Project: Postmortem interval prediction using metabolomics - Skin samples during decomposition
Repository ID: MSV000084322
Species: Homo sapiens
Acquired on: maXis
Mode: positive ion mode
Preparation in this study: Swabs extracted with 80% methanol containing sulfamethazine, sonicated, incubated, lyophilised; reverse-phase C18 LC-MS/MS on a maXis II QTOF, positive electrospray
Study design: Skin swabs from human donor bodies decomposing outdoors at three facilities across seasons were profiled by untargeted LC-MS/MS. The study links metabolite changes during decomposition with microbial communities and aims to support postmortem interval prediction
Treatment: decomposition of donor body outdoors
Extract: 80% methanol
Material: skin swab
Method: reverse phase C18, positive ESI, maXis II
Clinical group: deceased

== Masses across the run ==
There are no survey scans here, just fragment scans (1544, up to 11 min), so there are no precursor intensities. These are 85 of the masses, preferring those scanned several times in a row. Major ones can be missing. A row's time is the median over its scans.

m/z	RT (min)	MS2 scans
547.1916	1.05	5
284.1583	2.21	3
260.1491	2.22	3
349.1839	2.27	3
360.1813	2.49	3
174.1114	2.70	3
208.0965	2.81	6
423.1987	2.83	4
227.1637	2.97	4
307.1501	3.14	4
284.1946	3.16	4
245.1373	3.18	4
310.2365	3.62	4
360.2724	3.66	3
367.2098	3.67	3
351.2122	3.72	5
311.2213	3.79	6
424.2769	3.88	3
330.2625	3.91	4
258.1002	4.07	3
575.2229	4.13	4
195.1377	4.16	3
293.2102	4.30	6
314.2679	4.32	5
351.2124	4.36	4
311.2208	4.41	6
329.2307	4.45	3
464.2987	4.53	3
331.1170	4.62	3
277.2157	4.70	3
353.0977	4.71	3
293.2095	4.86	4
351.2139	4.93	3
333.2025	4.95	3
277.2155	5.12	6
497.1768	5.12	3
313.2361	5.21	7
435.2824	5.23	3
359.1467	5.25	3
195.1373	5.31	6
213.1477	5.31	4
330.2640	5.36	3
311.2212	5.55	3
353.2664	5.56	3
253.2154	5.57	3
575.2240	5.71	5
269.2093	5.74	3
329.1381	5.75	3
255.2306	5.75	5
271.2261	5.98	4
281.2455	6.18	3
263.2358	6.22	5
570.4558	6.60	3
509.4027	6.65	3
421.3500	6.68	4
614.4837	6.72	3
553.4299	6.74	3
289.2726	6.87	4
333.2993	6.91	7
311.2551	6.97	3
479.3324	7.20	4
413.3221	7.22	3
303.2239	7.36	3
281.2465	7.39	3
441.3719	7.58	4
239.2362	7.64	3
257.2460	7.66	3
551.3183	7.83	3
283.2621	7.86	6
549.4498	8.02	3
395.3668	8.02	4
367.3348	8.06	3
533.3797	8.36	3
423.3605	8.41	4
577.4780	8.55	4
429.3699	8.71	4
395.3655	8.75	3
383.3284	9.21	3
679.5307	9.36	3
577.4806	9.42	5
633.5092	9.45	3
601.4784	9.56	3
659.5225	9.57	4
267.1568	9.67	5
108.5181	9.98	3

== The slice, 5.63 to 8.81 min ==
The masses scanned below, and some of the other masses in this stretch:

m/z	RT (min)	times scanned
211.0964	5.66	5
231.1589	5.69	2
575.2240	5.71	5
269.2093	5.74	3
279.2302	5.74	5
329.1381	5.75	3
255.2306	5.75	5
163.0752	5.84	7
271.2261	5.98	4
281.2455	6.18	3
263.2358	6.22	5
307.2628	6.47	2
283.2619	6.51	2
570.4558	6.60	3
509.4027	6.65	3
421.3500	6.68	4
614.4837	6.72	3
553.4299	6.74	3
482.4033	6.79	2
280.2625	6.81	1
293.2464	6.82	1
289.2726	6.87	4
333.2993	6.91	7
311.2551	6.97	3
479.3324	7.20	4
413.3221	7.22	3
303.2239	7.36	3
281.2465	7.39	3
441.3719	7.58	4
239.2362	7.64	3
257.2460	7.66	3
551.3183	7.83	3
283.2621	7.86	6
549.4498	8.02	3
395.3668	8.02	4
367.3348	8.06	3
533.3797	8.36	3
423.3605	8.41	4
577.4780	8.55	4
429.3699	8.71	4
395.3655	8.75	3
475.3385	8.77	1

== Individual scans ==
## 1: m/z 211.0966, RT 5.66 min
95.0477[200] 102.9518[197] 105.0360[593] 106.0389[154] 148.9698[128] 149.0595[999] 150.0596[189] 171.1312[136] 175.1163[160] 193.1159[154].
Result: Ion formula C11H15O4+; adduct and structure open. This scan alone may not settle the call. Some main peaks are unassigned, so the spectrum may be mixed.

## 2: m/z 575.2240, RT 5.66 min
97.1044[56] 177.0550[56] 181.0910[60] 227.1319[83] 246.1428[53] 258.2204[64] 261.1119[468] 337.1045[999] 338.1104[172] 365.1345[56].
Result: Likely formula C31H36O9 ([M+Na]+, ion C31H36NaO9+). This scan alone may not settle the call. (p = 0.74).
Peaks:
177.0550 C10H9O3+

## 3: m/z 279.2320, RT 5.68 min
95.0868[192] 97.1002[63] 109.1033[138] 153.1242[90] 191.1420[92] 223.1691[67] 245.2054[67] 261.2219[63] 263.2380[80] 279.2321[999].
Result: Best ion formula, uncertain: C18H31O2+.

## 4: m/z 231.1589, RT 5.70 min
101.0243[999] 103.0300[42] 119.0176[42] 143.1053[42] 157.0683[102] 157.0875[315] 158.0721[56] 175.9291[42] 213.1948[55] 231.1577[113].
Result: Likely Dibutyl succinate, CCCCOC(=O)CCC(=O)OCCCC (C12H22O4, [M+H]+). This scan alone may not settle the call. (p = 0.78).
Peaks:
101.0243 C4H5O3+
143.1053 C8H15O2+ (loss of C4H8O2)
157.0875 C8H13O3+ (piece *C(=O)CCC(=O)OCCCC)
231.1577 C12H23O4+ precursor
Chance of each structure for C12H22O4 [M+H]+:
Dibutyl succinate, CCCCOC(=O)CCC(=O)OCCCC, p=0.78
none of these, p=0.22

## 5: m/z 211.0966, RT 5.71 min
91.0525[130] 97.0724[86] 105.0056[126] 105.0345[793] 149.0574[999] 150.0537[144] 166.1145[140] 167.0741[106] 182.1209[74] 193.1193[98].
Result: Ion formula C11H15O4+; adduct and structure open. This scan alone may not settle the call. Some main peaks are unassigned, so the spectrum may be mixed.

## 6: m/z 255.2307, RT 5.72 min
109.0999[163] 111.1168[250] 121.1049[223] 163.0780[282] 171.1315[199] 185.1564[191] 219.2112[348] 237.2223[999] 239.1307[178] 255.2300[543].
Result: Ion formula C16H31O2+; adduct and structure open. Some main peaks are unassigned, so the spectrum may be mixed.

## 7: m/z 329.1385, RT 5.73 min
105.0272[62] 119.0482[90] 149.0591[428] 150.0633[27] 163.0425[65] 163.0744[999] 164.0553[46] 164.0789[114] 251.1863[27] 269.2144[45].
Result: Best ion formula, uncertain: C19H21O5+. This scan alone may not settle the call. (p = 0.82).
Peaks:
119.0482 C8H7O+
149.0591 C9H9O2+
163.0744 C10H11O2+

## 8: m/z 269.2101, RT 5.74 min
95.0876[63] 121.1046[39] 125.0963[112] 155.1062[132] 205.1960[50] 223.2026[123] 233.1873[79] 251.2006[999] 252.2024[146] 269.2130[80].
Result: Ion formula C16H29O3+; adduct and structure open. This scan alone may not settle the call. (p = 0.94).
Peaks:
125.0963 C8H13O+
155.1062 C9H15O2+
205.1960 C15H25+ (loss of CH2O2 + H2O)
251.2006 C16H27O2+ (loss of H2O)
269.2130 C16H29O3+ precursor
Chance of each structure for C16H28O3 [M+H]+:
NP45, CC1(C)CCCC2(C)C1CCC(C)(O)C2CC(=O)O, p=0.11
none of these, p=0.89

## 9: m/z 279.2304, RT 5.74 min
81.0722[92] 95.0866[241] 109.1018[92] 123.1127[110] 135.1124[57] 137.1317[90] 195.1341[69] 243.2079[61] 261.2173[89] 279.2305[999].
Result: Ion formula C18H31O2+; adduct and structure open. This scan alone may not settle the call.

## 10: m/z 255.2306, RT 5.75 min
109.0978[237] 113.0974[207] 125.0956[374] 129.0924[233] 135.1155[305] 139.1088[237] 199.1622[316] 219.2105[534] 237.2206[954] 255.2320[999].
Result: Ion formula C16H31O2+; adduct and structure open.

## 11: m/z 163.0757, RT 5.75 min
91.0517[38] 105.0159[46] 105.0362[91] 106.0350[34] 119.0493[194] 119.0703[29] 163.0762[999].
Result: Ion formula C10H11O2+; adduct and structure open. This scan alone may not settle the call.

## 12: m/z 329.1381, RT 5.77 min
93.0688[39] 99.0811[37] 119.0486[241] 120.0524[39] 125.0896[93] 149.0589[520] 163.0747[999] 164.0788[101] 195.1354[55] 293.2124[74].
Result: Likely formula C19H20O5 ([M+H]+, ion C19H21O5+). This scan alone may not settle the call. (p = 0.77).
Peaks:
119.0486 C8H7O+
149.0589 C9H9O2+
163.0747 C10H11O2+

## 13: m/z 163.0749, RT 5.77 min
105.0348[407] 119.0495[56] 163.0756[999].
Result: Ion formula C10H11O2+; adduct and structure open. This scan alone may not settle the call. (p = 0.98).
Peaks:
105.0348 C7H5O+ (loss of C3H6O)
119.0495 C8H7O+ (loss of C2H4O)
163.0756 C10H11O2+ precursor
Chance of each structure for C10H10O2 [M+H]+:
Benzoylacetone, CC(=O)CC(=O)c1ccccc1, p=0.07
Spiro[bicyclo[4.2.0]octa-1,3,5-triene-7,2'-[1,3]dioxolane], c1ccc2c(c1)CC21OCCO1, p=0.06
Allyl benzoate, C=CCOC(=O)c1ccccc1, p=0.04
none of these, p=0.83

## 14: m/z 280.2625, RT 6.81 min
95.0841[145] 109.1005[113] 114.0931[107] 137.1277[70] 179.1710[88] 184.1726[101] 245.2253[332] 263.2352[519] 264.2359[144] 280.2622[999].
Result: A weak lead: FA 18:2 amide, C18H33NO, [M+H]+. (p = 0.61).
Peaks:
95.0841 C7H11+
109.1005 C8H13+
114.0931 C6H12NO+
245.2253 C18H29+ (loss of H2O + NH3)
263.2352 C18H31O+ (loss of NH3)
280.2622 C18H34NO+ precursor

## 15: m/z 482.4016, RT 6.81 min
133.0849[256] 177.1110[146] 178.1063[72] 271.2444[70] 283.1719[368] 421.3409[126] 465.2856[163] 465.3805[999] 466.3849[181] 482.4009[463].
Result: Best ion formula, uncertain: C25H56NO7+. Another ion of the same compound would help confirm this. (p = 0.71).
Peaks:
178.1063 C7H16NO4+
465.3805 C25H53O7+ (loss of NH3)
482.4009 C25H56NO7+ precursor

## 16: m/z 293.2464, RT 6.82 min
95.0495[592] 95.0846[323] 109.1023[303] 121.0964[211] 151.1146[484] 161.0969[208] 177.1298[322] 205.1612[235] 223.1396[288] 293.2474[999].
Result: Best ion formula, uncertain: C19H33O2+.

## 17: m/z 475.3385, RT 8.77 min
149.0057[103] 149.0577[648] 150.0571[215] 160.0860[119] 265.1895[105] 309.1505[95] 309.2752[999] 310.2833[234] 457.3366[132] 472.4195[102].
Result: Best ion formula, uncertain: C29H47O5+. This scan alone may not settle the call. Some main peaks are unassigned, so the spectrum may be mixed.

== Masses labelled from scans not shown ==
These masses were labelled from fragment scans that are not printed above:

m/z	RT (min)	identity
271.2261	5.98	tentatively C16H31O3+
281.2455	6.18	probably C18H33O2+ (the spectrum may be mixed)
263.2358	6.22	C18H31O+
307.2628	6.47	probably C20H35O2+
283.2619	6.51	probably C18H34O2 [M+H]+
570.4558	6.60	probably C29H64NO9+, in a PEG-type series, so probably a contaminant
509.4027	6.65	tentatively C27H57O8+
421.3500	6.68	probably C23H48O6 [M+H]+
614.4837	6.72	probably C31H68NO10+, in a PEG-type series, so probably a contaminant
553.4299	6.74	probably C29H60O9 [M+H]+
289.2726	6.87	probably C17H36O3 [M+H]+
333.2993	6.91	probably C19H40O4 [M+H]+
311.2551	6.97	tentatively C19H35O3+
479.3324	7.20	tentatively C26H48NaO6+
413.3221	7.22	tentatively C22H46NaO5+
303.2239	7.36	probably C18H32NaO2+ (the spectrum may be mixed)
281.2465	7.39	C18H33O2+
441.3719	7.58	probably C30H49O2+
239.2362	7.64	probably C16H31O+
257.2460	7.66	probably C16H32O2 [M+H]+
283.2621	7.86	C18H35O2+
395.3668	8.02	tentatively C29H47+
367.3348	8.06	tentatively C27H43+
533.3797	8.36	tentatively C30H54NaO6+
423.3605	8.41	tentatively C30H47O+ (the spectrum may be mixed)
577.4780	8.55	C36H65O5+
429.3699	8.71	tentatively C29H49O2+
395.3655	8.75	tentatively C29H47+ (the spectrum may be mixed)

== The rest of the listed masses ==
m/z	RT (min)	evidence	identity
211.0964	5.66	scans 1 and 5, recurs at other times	probably C11H15O4+ (the spectrum may be mixed) (perhaps background, or a peak's tail)
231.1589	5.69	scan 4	likely Dibutyl succinate, C12H22O4 [M+H]+, usually a lab contaminant
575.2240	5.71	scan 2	probably C31H36O9 [M+Na]+
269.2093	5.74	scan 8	probably C16H29O3+
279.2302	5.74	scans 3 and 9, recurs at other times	tentatively C18H31O2+ (perhaps background, or a peak's tail)
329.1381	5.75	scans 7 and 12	probably C19H20O5 [M+H]+
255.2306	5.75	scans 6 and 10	probably C16H31O2+ (the spectrum may be mixed)
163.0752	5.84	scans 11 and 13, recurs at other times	probably C10H11O2+ (perhaps background, or a peak's tail)
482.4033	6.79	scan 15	tentatively C25H56NO7+, in a PEG-type series, so probably a contaminant
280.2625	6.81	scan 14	tentatively FA 18:2 amide, C18H33NO [M+H]+
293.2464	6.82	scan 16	tentatively C19H33O2+
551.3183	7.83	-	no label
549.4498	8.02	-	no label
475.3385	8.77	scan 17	tentatively C29H47O5+ (the spectrum may be mixed)